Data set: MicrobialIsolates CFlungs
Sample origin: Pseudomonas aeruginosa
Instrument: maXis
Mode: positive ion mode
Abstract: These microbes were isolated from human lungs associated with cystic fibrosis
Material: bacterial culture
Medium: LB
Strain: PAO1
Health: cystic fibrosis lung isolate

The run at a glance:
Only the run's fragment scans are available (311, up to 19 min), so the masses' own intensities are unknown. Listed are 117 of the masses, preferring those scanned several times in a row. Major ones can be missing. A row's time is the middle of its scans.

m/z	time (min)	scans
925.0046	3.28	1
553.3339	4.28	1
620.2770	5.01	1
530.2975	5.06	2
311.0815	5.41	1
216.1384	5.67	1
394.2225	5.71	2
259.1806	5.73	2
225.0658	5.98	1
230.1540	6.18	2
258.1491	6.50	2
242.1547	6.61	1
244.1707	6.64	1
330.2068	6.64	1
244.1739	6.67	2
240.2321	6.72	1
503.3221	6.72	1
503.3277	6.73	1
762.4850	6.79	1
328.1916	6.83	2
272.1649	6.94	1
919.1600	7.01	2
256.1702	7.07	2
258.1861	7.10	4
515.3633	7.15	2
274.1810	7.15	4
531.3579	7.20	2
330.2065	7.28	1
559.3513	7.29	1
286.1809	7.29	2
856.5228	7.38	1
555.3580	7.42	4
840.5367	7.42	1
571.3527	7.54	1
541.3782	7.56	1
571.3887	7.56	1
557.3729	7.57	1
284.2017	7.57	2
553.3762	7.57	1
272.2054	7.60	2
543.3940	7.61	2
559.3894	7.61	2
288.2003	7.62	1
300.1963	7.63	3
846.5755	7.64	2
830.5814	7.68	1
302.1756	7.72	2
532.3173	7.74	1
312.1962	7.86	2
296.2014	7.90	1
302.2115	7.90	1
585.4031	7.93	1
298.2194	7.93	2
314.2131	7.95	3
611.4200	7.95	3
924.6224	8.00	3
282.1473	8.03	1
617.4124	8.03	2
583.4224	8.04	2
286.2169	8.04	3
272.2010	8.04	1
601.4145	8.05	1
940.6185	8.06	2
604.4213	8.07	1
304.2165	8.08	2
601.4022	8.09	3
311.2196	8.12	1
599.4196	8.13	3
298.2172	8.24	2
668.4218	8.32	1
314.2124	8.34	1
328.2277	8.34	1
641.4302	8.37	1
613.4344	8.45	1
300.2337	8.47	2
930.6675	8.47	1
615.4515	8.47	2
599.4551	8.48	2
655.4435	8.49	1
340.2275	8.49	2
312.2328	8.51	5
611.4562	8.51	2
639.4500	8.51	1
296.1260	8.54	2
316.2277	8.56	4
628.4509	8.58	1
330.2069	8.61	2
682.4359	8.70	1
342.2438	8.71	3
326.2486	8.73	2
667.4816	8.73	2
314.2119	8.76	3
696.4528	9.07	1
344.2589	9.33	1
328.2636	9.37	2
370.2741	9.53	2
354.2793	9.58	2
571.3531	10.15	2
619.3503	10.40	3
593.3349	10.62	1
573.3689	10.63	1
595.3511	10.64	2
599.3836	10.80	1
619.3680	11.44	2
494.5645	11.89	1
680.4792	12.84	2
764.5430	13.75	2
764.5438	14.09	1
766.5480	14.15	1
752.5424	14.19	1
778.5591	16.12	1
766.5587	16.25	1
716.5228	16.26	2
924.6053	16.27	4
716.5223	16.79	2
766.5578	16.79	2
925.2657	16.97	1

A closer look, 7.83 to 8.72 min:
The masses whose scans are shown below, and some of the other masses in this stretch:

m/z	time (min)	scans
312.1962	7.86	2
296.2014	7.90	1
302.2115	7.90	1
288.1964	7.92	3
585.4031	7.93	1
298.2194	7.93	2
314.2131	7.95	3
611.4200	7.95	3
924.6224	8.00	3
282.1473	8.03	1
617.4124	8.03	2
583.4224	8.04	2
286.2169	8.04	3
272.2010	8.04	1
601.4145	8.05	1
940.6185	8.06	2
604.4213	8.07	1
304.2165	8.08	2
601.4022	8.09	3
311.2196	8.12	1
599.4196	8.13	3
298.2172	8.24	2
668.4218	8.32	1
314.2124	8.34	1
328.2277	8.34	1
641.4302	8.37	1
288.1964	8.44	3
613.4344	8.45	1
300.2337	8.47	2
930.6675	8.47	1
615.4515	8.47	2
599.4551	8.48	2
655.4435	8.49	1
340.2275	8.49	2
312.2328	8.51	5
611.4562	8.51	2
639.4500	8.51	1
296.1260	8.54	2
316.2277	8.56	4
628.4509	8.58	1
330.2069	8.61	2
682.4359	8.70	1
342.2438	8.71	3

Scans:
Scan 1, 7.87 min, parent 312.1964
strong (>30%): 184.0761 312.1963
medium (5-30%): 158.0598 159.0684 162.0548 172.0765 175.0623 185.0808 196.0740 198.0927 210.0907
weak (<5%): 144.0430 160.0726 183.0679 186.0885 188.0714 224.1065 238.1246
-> Level 4: C20H26NO2+.

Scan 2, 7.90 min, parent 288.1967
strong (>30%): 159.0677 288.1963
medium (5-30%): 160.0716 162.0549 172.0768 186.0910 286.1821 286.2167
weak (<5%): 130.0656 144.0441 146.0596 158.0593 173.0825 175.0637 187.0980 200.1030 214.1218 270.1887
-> Composition C18H26NO2+; not identified further. Likely class: Quinolines and derivatives.

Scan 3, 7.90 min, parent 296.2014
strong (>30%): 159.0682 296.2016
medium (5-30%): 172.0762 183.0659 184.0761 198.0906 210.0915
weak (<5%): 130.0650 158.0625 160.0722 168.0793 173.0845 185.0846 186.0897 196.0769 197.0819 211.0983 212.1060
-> Composition C20H26NO+; not identified further. Likely class: Quinolines and derivatives.

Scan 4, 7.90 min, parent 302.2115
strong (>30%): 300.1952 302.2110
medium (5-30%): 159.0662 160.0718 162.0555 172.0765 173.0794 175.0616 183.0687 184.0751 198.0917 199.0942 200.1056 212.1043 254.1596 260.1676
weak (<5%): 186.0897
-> C19H28NO2+; most likely C19H27NO2 as [M+H]+. No structure assigned.

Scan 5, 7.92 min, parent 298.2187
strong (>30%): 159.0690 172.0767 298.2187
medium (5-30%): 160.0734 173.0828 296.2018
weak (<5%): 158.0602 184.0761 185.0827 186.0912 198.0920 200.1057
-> Level 3: C20H27NO | [M+H]+ | CCCCCCCCC=CCc1cc(=O)c2ccccc2[nH]1 or isomer Branching and double-bond position are not determined by this spectrum.

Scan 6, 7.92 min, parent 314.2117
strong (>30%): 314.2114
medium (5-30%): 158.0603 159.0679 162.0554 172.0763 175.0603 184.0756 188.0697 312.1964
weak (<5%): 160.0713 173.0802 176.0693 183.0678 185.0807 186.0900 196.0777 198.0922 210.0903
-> The ion is best explained as C20H28NO2+.

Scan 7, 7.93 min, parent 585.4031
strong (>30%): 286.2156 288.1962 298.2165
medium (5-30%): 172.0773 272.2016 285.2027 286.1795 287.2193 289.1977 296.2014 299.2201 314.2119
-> Formula candidates: C31H58N2O6P+, score 0.17.

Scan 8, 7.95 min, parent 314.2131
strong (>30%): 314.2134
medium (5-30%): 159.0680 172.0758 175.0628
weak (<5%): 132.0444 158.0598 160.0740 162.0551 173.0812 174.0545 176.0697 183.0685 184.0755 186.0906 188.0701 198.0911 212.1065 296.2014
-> C20H28NO2+; most likely C20H27NO2 as [M+H]+. No structure assigned. Likely class: Quinolines and derivatives.

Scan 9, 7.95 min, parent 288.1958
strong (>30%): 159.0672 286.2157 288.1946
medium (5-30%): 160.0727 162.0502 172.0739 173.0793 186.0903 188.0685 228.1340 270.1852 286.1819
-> Composition C18H26NO2+; not identified further. A better scan would help confirm this.

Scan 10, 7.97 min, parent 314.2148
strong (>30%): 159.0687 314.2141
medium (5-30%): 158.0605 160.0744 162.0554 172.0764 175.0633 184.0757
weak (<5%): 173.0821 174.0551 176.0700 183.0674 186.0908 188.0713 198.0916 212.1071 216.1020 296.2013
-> C20H28NO2+; most likely C20H27NO2 as [M+H]+. No structure assigned. Likely class: Quinolines and derivatives.

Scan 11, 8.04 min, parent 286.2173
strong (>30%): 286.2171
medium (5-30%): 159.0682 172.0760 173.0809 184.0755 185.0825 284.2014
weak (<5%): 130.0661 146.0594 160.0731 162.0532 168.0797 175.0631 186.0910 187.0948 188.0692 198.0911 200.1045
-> Formula candidates: C19H28NO+, score 0.84. If right, neutral C19H27NO, [M+H]+.

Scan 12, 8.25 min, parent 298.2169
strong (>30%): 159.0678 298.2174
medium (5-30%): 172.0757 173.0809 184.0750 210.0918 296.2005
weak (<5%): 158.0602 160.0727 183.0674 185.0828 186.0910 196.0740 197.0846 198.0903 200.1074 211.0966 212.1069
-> C20H28NO+; most likely C20H27NO as [M+H]+. No structure assigned. Likely class: Quinolines and derivatives.

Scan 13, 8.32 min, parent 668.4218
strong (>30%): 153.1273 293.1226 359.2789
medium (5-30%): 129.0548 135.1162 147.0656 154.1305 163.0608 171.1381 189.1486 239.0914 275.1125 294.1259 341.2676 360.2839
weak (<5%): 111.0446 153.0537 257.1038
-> [M+NH4]+ of C32H58O13; a weak lead is Rha-Rha-C10-C10, CCCCCCCC(CC(=O)O)OC(=O)CC(CCCCCCC)OC1OC(C)C(O)C(O)C1OC1OC(C)C(O)C(O)C1O or something close to it.
Possible structures for C32H58O13 [M+NH4]+ (probability): Rha-Rha-C10-C10, CCCCCCCC(CC(=O)O)OC(=O)CC(CCCCCCC)OC1OC(C)C(O)C(O)C1OC1OC(C)C(O)C(O)C1O 0.29; CCCCCCCC(CC(=O)O)OC(=O)CC(CCCCCCC)OC1OC(C)C(O)C(OC2OC(C)C(O)C(O)C2O)C1O 0.05; CCCCCCCC(CC(=O)O)OC(=O)CC(CCCCCCC)OC1(OC2OC(C)C(O)C(O)C2O)COC(C)C(O)C1O 0.03; other 0.63

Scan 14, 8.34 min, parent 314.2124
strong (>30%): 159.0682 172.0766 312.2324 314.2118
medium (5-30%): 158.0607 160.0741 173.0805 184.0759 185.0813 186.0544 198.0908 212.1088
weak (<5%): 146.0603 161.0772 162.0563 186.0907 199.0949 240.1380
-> Best ion formula, uncertain: C20H28NO2+. Likely class: Quinolines and derivatives.

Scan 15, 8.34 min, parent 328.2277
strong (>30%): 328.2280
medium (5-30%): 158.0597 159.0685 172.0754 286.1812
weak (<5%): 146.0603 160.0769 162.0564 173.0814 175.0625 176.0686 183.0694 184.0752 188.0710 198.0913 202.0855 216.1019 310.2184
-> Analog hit: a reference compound | CCCCCC=CCc1c(C)c(O)c2ccccc2[n+]1[O-] | [M+H]+ | delta +42.0470 | +C3H6. 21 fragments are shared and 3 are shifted. Formula C21H29NO2, [M+H]+. Treat the relationship as a lead only.

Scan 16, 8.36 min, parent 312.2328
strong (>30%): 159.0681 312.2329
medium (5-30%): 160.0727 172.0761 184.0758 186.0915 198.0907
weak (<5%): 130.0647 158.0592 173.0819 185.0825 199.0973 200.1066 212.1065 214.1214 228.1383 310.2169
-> Composition C21H30NO+; not identified further. Likely class: Quinolines and derivatives.

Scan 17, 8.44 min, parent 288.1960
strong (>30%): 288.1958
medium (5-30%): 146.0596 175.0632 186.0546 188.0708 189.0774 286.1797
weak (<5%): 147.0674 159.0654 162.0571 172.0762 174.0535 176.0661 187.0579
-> Composition C18H26NO2+; not identified further.

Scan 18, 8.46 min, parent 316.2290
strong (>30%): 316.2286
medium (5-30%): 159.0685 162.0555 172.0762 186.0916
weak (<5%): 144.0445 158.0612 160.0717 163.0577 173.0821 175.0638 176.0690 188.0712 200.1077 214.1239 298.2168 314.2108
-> Composition C20H30NO2+; not identified further. Likely class: Quinolines and derivatives.

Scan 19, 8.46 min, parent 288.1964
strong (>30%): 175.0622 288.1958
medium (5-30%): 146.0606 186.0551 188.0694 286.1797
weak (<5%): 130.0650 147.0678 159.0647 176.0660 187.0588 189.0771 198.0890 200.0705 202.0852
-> Composition C18H26NO2+; not identified further.

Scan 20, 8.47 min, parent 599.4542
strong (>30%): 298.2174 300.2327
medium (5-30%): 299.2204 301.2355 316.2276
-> Best ion formula, uncertain: C40H59N2O2+.

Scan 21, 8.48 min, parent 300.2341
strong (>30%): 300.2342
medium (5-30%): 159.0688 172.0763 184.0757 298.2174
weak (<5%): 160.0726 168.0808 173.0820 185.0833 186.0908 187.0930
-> Formula candidates: C20H30NO+, score 0.73. If right, neutral C20H29NO, [M+H]+.

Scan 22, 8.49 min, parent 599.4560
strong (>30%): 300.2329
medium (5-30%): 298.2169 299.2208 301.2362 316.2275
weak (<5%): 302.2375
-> Best ion formula, uncertain: C40H59N2O2+.

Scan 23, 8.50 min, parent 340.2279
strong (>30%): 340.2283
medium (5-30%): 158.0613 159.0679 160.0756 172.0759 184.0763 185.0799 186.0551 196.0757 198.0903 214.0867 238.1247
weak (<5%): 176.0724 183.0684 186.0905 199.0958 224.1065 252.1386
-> Level 4: C22H30NO2+.

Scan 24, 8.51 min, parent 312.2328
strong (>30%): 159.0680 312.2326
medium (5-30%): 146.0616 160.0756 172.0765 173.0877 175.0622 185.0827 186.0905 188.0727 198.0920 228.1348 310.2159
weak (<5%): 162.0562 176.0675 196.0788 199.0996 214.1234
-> C21H30NO+; most likely C21H29NO as [M+H]+. No structure assigned. Likely class: Quinolines and derivatives. A better scan would help confirm this.
Possible structures for C21H29NO [M+H]+ (probability): 2-(3'-(2'-hexylcyclopropyl)propyl)-4-hydroxyquinoline, CCCCCCC1CC1CCCc1cc(=O)c2ccccc2[nH]1 0.08; CCCCCCCCCC=CCc1cc(=O)c2ccccc2[nH]1 (in silico) 0.07; other 0.85

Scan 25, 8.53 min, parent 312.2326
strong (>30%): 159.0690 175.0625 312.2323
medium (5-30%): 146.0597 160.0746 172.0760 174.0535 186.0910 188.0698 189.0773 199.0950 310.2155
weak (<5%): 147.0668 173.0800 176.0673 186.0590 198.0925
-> Composition C21H30NO+; not identified further. A better scan would help confirm this.

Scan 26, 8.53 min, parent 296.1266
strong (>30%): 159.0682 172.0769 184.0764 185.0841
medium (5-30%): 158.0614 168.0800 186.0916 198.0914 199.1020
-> Formula candidates: C18H18NO3+, score 0.56. If right, neutral C18H17NO3, [M+H]+.

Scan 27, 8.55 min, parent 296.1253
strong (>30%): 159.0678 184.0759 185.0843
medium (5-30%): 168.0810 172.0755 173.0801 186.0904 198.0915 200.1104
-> Formula candidates: C18H18NO3+, score 0.16.

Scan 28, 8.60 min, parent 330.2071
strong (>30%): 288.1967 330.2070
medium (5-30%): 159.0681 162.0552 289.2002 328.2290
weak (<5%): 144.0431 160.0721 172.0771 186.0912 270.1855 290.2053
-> C20H28NO3+; most likely C20H27NO3 as [M+H]+. No structure assigned. Likely class: Quinolines and derivatives.
Possible structures for C20H27NO3 [M+H]+ (probability): 9-(4-oxo-1H-quinolin-2-yl)nonyl acetate, CC(=O)OCCCCCCCCCc1cc(=O)c2ccccc2[nH]1 0.19; CCCCCCCCCc1cc(=O)c2ccccc2n1OC(C)=O (in silico) 0.12; other 0.69

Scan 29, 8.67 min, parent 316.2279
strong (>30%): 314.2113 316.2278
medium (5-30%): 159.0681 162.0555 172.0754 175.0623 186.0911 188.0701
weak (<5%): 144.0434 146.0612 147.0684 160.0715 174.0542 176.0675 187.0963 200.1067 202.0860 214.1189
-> C20H30NO2+; most likely C20H29NO2 as [M+H]+. No structure assigned. Likely class: Quinolines and derivatives.
Possible structures for C20H29NO2 [M+H]+ (probability): 1-hydroxy-2-undecylquinolin-4-one, CCCCCCCCCCCc1cc(=O)c2ccccc2n1O 0.50; 3-hydroxy-2-undecyl-1H-quinolin-4-one, CCCCCCCCCCCc1[nH]c2ccccc2c(=O)c1O 0.07; 2-decyl-1-hydroxy-3-methylquinolin-4-one, CCCCCCCCCCc1c(C)c(=O)c2ccccc2n1O 0.04; other 0.39

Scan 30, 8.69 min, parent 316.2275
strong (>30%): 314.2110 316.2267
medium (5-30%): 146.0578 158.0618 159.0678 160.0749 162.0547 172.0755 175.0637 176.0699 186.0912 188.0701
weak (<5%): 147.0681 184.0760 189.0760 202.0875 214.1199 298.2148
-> Precursor loses H2O to 298.2148. C20H30NO2+; most likely C20H29NO2 as [M+H]+. No structure assigned. Likely class: Quinolines and derivatives.
Possible structures for C20H29NO2 [M+H]+ (probability): 1-hydroxy-2-undecylquinolin-4-one, CCCCCCCCCCCc1cc(=O)c2ccccc2n1O 0.50; 3-hydroxy-2-undecyl-1H-quinolin-4-one, CCCCCCCCCCCc1[nH]c2ccccc2c(=O)c1O 0.07; 2-decyl-1-hydroxy-3-methylquinolin-4-one, CCCCCCCCCCc1c(C)c(=O)c2ccccc2n1O 0.04; other 0.39

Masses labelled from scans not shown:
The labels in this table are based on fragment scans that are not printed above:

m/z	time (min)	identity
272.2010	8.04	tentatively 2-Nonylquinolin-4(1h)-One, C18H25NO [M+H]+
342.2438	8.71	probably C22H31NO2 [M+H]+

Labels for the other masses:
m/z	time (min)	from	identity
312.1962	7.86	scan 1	C20H26NO2+
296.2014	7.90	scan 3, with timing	probably [M+H-H2O]+ of the molecule that gives 314.2131 (C20H27NO2)
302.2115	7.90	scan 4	probably C19H27NO2 [M+H]+
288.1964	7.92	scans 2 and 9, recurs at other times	C18H26NO2+ (perhaps background, or a peak's tail)
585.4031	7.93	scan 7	not assigned
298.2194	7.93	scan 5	tentatively CCCCCCCCC=CCc1cc(=O)c2ccccc2[nH]1 or an isomer, C20H27NO [M+H]+
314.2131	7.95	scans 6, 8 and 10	probably C20H27NO2 [M+H]+
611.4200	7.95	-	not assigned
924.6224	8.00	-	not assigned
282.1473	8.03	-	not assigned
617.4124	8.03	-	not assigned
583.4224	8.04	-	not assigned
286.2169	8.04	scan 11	not assigned
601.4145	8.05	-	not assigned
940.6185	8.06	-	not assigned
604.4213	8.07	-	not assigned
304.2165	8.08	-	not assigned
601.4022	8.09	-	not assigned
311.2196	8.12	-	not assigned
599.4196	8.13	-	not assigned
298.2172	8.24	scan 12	probably C20H27NO [M+H]+
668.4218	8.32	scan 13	tentatively Rha-Rha-C10-C10 or an isomer, C32H58O13 [M+NH4]+
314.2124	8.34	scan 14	tentatively C20H28NO2+
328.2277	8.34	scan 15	probably C21H29NO2 [M+H]+
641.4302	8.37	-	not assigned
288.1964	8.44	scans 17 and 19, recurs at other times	probably C18H26NO2+ (perhaps background, or a peak's tail)
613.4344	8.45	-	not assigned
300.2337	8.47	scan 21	not assigned
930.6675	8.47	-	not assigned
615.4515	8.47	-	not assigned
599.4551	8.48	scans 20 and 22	tentatively C40H59N2O2+
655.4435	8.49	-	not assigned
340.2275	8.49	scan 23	C22H30NO2+
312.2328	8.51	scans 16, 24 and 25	probably C21H29NO [M+H]+
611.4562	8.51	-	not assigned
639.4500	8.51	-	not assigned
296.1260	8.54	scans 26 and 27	not assigned
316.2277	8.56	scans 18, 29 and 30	probably C20H29NO2 [M+H]+
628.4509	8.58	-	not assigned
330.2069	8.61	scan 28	probably C20H27NO3 [M+H]+
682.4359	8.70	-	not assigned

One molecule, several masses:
- At 7.95 min, 2 masses probably come from one molecule, C20H27NO2: 314.2131 [M+H]+ and 296.2014 [M+H-H2O]+.